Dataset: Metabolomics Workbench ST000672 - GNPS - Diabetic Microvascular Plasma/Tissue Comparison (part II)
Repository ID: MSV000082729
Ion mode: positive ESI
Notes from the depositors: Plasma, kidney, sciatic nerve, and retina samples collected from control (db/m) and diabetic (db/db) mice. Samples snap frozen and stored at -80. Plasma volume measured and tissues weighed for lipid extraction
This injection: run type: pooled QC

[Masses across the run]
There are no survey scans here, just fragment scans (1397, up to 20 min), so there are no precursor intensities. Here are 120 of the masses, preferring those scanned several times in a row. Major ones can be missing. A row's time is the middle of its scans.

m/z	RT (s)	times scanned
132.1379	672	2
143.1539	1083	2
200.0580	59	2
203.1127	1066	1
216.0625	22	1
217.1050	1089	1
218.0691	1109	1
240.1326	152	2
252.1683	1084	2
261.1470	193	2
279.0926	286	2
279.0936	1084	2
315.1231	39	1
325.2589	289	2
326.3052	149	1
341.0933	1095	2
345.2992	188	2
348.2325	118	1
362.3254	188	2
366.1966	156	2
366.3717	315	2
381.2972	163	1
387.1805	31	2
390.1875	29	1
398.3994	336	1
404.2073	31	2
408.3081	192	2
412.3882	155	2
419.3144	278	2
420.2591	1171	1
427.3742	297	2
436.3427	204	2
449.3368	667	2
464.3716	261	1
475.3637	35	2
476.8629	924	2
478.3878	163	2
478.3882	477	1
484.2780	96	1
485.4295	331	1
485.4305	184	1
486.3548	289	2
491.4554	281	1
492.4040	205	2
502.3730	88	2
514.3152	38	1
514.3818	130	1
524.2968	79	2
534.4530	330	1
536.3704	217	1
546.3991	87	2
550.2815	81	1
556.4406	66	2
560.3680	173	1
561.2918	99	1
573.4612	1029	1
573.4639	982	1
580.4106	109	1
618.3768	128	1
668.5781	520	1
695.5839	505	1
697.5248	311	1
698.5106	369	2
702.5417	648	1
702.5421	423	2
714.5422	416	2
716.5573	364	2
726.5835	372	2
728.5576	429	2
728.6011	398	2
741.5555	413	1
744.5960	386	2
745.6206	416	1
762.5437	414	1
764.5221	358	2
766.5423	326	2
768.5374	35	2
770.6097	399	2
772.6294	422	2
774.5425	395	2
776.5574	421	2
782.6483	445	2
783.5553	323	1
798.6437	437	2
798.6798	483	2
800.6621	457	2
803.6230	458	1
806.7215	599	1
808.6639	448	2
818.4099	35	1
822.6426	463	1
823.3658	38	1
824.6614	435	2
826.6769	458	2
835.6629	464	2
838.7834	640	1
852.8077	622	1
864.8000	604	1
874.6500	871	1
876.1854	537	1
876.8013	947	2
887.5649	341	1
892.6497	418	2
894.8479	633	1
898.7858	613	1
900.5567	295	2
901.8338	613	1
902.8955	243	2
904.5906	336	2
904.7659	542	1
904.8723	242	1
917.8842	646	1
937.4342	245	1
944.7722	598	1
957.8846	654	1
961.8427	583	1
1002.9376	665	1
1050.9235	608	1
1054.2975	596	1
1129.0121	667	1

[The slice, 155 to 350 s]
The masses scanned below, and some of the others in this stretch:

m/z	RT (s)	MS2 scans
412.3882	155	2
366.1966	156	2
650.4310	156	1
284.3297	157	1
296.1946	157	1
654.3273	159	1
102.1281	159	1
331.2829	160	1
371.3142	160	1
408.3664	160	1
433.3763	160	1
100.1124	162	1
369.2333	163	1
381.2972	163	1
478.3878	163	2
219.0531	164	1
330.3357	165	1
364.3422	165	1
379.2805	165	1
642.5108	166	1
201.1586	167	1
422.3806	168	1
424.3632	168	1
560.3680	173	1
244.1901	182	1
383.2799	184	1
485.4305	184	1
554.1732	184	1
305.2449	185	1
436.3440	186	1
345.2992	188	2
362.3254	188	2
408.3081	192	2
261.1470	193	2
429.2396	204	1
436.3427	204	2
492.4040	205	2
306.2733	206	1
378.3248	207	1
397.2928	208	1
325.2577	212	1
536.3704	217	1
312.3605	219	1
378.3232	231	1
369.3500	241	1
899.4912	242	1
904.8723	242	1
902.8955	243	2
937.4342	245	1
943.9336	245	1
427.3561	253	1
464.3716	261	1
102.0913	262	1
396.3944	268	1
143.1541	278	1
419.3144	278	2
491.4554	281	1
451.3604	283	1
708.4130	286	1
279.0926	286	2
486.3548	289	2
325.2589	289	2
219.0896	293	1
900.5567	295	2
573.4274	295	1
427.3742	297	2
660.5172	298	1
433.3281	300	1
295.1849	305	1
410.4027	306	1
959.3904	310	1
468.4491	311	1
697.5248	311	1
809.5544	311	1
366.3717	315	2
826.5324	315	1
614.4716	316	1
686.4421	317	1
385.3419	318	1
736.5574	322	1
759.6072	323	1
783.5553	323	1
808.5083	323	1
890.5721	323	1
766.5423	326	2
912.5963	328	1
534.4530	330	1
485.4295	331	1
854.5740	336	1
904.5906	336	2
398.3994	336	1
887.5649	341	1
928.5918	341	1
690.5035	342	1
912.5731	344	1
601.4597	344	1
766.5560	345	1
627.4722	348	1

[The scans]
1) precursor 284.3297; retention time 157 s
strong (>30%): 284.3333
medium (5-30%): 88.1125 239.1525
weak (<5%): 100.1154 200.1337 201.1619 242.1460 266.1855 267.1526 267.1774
Best ion formula, uncertain: C19H42N+.

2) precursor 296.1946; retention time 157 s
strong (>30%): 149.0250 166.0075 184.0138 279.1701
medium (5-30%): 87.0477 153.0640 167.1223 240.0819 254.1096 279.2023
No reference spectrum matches. No confident formula. Neutral losses: NH3 to 279.1701.

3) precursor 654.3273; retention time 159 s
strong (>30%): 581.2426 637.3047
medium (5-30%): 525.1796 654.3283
Best ion formula, uncertain: C33H54NO8P2+. Confidence 0.51.
Chance of each structure for C33H50O8P2 [M+NH4]+:
  38% CC(C)(C)c1ccc(OP2(=O)OCC3(CO2)COP(=O)(Oc2ccc(C(C)(C)C)cc2C(C)(C)C)OC3)c(C(C)(C)C)c1
  62% something else
Annotated peaks:
  525.1796: C25H35O8P2+ (loss of C8H19N)
  581.2426: C29H43O8P2+ (loss of C4H11N)
  637.3047: C33H51O8P2+ (loss of NH3)
  654.3283: C33H54NO8P2+ (precursor)

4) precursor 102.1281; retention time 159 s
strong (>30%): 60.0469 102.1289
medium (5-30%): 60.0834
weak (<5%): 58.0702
Best ion formula, uncertain: C6H16N+.

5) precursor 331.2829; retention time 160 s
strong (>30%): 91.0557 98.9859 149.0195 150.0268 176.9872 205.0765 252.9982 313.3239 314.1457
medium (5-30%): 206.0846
Best ion formula, uncertain: C19H39O4+. This scan alone may not settle the call. Some main peaks are unassigned, so the spectrum may be mixed.

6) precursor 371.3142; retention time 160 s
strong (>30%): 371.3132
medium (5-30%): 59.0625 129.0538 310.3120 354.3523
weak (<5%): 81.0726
Best ion formula, uncertain: C22H43O4+. This spectrum alone may not be enough to confirm it.

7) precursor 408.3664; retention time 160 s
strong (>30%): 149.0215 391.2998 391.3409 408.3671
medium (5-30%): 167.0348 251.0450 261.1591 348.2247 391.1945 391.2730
Composition C22H50NO5+; not identified further. This scan alone may not settle the call.

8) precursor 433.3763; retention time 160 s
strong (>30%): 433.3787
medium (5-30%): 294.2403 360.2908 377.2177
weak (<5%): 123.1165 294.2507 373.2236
Best ion formula, uncertain: C27H49N2O2+. This scan alone may not settle the call. Confidence 0.69.
Annotated peaks:
  123.1165: C9H15+
  360.2908: C23H38NO2+ (loss of C4H11N)
  433.3787: C27H49N2O2+ (precursor)

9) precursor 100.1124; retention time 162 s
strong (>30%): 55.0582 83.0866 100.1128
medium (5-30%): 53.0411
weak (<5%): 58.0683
Composition C6H14N+; not identified further.

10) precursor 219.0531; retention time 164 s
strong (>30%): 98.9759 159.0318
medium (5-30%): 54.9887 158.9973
Reads as metal adduct ion. Confidence 0.60.

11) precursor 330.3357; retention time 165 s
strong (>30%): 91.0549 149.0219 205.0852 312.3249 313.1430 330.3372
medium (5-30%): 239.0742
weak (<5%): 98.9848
Best ion formula, uncertain: C20H44NO2+. Some main peaks are unassigned, so the spectrum may be mixed.

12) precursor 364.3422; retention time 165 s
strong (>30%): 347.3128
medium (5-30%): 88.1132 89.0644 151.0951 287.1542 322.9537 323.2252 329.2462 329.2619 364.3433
Composition C20H46NO4+; not identified further. This scan alone may not settle the call.

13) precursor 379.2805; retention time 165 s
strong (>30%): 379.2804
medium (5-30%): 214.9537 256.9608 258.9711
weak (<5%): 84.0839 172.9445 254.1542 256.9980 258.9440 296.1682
Composition C21H40NaO4+; not identified further. Another ion of the same compound would help confirm this.

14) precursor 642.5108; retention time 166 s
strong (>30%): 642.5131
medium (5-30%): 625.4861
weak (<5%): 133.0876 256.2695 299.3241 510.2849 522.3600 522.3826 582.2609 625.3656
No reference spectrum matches. No confident formula. Neutral losses: NH3 to 625.4861.

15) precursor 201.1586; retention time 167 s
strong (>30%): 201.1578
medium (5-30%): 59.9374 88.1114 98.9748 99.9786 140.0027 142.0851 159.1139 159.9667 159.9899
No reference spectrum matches. No confident formula. Neutral losses: C3H9N to 142.0851. Fragments with one fitting formula: 88.1114 C5H14N+.

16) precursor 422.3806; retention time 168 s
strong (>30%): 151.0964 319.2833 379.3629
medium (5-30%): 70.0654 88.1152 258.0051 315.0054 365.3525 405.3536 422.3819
Ion C23H52NO5+, likely [M+NH4]+ of C23H48O5; structure open. This scan alone may not settle the call. Confidence 0.89.
Annotated peaks:
  151.0964: C6H15O4+
  319.2833: C18H39O4+ (loss of C5H13NO)
  422.3819: C23H52NO5+ (precursor)

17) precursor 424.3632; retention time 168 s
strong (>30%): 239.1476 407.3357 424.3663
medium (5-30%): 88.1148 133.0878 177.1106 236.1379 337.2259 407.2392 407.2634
Composition C22H50NO6+; not identified further. This scan alone may not settle the call. Confidence 0.96.
Annotated peaks:
  239.1476: C10H23O6+ (loss of C12H27N)
  407.3357: C22H47O6+ (loss of NH3)
  424.3663: C22H50NO6+ (precursor)

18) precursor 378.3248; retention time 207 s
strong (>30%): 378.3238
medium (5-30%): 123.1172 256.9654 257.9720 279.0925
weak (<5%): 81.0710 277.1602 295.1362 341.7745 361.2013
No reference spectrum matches. No confident formula. Fragments with one fitting formula: 123.1172 C9H15+, 81.0710 C6H9+.

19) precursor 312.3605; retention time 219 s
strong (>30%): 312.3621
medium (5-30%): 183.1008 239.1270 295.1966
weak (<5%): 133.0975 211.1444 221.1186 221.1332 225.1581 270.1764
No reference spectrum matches. No confident formula.

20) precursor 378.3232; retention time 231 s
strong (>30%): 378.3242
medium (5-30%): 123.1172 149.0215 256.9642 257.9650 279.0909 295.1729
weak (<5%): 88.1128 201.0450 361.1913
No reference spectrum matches. No confident formula. Fragments with one fitting formula: 123.1172 C9H15+, 88.1128 C5H14N+.

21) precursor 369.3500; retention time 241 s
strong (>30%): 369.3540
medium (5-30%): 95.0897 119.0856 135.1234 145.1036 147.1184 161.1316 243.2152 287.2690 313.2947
Composition C27H45+; not identified further. This scan alone may not settle the call.

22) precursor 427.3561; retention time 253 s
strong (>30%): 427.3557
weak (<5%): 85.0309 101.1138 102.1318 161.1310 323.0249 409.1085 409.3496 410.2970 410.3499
Best ion formula, uncertain: C29H47O2+.

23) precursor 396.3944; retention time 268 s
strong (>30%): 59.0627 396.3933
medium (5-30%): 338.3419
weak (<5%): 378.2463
Best ion formula, uncertain: C24H50N3O+. Another ion of the same compound would help confirm this. Some main peaks are unassigned, so the spectrum may be mixed.

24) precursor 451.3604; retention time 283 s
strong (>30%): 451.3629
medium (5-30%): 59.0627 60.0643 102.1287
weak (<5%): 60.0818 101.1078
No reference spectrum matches. No confident formula. Fragments with one fitting formula: 102.1287 C6H16N+, 101.1078 C5H13N2+, 60.0818 C3H10N+.

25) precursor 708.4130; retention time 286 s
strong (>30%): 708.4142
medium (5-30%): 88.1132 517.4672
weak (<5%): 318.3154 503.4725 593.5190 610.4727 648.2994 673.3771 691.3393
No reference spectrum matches. No confident formula. Neutral losses: H2O + NH3 to 673.3771. Fragments with one fitting formula: 88.1132 C5H14N+.

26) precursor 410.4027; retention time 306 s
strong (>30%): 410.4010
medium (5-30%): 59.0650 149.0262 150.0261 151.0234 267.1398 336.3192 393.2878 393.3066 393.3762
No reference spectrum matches. No confident formula. Neutral losses: NH3 to 393.3762.

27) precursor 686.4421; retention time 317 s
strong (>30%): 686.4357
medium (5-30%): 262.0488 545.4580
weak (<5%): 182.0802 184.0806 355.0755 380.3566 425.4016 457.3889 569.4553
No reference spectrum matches. Candidate ion formulas, none certain: C43H60NO6+, score 0.12.

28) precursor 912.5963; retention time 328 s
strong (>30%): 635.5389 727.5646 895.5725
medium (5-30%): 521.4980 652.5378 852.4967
Best ion formula, uncertain: C49H87NO12P+. Another ion of the same compound would help confirm this. Confidence 0.52.
Annotated peaks:
  652.5378: C35H74NO9+
  727.5646: C42H80O7P+ (loss of C7H7NO5)
  895.5725: C49H84O12P+ (loss of NH3)

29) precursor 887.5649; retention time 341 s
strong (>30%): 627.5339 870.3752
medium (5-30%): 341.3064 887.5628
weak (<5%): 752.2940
Ion C47H84O13P+, likely [M+H]+ of C47H83O13P; structure open. Confidence 0.94.
Annotated peaks:
  341.3064: C21H41O3+
  627.5339: C41H71O4+
  887.5628: C47H84O13P+ (precursor)

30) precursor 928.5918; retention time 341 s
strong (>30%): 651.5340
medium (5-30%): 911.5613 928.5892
PI 40:6, C49H83O13P, [M+NH4]+; phosphatidylinositol by its class-specific fragments. Sum composition; the individual chains are not resolved.
Annotated peaks:
  911.5613: C49H84O13P+ (loss of NH3)
  928.5892: C49H87NO13P+ (precursor)

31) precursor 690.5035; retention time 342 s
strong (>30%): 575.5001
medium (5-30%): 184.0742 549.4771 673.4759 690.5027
Composition C37H73NO8P+; not identified further. Confidence 0.98.
Annotated peaks:
  184.0742: C5H15NO4P+
  673.4759: C37H70O8P+ (loss of NH3)
  690.5027: C37H73NO8P+ (precursor)

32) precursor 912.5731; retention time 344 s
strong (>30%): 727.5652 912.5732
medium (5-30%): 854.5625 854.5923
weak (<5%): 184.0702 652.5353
phosphatidylserine; PS 46:10; C52H82NO10P; [M+H]+. Sum composition; the individual chains are not resolved.

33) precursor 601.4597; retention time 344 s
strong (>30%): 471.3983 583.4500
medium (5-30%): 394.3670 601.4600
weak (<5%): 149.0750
Ion C33H65N2O5S+, likely [M+H]+ of C33H64N2O5S; structure open. Confidence 0.99. Likely class: Fatty Acyls.
Chance of each structure for C33H64N2O5S [M+H]+:
  19% CCCCCCCCCCCCCCCCCCCCCC(=O)SCCNC(=O)CCNC(=O)C(O)C(C)(C)CO (in silico)
  81% something else
Annotated peaks:
  149.0750: C5H13N2OS+
  394.3670: C25H48NO2+
  583.4500: C33H63N2O4S+ (loss of H2O)
  601.4600: C33H65N2O5S+ (precursor)

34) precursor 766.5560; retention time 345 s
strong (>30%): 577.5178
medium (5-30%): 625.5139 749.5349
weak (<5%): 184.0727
Fragments are those of a phosphatidylglycerol (or its isomer BMP). Mass fits PG 34:1, C40H77O10P, as [M+NH4]+.
Annotated peaks:
  577.5178: C37H69O4+
  625.5139: C34H74O7P+ (loss of C6H7NO3)
  749.5349: C40H78O10P+ (loss of NH3)

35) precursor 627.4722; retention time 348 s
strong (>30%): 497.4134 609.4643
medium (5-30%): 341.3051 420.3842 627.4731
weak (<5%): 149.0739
Best ion formula, uncertain: C35H67N2O5S+. Confidence 0.65.
Chance of each structure for C35H66N2O5S [M+H]+:
  18% CCCCCCCCC=CCCCCCCCCCCCCCC(=O)SCCNC(=O)CCNC(=O)C(O)C(C)(C)CO (in silico)
  82% something else
Annotated peaks:
  149.0739: C5H13N2OS+
  341.3051: C21H41O3+
  420.3842: C27H50NO2+
  609.4643: C35H65N2O4S+ (loss of H2O)
  627.4731: C35H67N2O5S+ (precursor)

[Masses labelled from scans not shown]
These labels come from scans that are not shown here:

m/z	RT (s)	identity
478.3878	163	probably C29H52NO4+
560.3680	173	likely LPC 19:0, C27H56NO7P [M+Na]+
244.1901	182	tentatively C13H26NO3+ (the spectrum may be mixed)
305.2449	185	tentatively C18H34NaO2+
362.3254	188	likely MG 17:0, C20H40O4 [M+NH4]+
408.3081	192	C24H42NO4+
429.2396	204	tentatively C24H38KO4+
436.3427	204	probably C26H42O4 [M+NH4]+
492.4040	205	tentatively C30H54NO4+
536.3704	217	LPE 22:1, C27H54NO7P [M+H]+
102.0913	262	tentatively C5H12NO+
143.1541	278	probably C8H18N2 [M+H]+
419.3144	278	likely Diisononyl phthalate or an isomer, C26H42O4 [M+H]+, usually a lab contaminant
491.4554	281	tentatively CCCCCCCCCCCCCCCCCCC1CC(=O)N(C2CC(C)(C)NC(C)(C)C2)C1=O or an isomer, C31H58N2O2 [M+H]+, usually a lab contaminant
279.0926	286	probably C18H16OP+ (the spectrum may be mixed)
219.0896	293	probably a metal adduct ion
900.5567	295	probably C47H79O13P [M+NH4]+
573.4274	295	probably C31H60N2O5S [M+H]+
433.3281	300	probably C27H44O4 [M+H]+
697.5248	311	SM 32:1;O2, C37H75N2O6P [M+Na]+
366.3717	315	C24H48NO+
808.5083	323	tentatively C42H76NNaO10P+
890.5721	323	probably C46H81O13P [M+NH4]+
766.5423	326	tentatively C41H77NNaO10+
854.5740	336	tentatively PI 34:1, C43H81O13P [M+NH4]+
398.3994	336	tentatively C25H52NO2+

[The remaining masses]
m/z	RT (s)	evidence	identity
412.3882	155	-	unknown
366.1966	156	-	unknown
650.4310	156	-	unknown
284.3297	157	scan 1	tentatively C19H42N+
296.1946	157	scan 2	unknown
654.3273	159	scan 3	tentatively C33H54NO8P2+
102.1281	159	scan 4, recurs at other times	tentatively C6H16N+ (perhaps background, or a peak's tail)
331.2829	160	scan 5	tentatively C19H39O4+ (the spectrum may be mixed)
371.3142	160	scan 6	tentatively C22H43O4+
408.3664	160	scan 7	probably C22H50NO5+
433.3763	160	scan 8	tentatively C27H49N2O2+
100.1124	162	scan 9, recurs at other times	probably C6H14N+ (perhaps background, or a peak's tail)
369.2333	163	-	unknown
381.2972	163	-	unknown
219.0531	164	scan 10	probably a metal adduct ion
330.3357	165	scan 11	tentatively C20H44NO2+ (the spectrum may be mixed)
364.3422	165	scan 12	probably C20H46NO4+
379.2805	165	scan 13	probably C21H40NaO4+
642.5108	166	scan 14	unknown
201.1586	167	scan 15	unknown
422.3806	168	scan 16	probably C23H48O5 [M+NH4]+
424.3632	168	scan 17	probably C22H50NO6+
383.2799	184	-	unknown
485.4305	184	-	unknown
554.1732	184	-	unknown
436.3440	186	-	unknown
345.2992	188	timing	probably [M+H]+ of the molecule that gives 362.3254 (likely MG 17:0)
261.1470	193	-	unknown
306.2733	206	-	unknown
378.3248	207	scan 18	unknown
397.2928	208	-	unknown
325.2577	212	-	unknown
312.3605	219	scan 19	unknown
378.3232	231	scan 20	unknown
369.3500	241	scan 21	probably C27H45+
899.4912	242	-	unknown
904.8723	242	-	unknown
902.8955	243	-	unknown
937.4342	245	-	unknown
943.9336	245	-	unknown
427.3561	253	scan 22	tentatively C29H47O2+
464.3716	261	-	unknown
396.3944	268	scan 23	tentatively C24H50N3O+ (the spectrum may be mixed)
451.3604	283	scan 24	unknown
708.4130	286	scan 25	unknown
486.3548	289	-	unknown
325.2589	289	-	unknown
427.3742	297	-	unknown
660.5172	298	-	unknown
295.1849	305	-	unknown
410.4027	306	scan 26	unknown
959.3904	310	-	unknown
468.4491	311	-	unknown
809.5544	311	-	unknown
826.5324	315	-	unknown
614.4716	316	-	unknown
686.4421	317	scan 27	unknown
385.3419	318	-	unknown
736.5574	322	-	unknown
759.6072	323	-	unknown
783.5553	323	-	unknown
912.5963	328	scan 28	tentatively C49H87NO12P+
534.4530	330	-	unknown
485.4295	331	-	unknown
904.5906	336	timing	probably [M+NH4]+ of the molecule that gives 887.5649 (C47H83O13P)
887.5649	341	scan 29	probably C47H83O13P [M+H]+
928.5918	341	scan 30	PI 40:6, C49H83O13P [M+NH4]+
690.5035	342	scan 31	C37H73NO8P+
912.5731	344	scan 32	PS 46:10, C52H82NO10P [M+H]+
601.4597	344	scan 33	probably C33H64N2O5S [M+H]+
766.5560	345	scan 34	PG 34:1 or its isomer BMP, C40H77O10P [M+NH4]+
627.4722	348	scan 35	tentatively C35H67N2O5S+

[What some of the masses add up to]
- At 188 s, 2 masses probably come from one molecule, likely MG 17:0 (C20H40O4): 362.3254 [M+NH4]+ and 345.2992 [M+H]+.
- At 341 s, 2 masses probably come from one molecule, C47H83O13P: 887.5649 [M+H]+ and 904.5906 [M+NH4]+.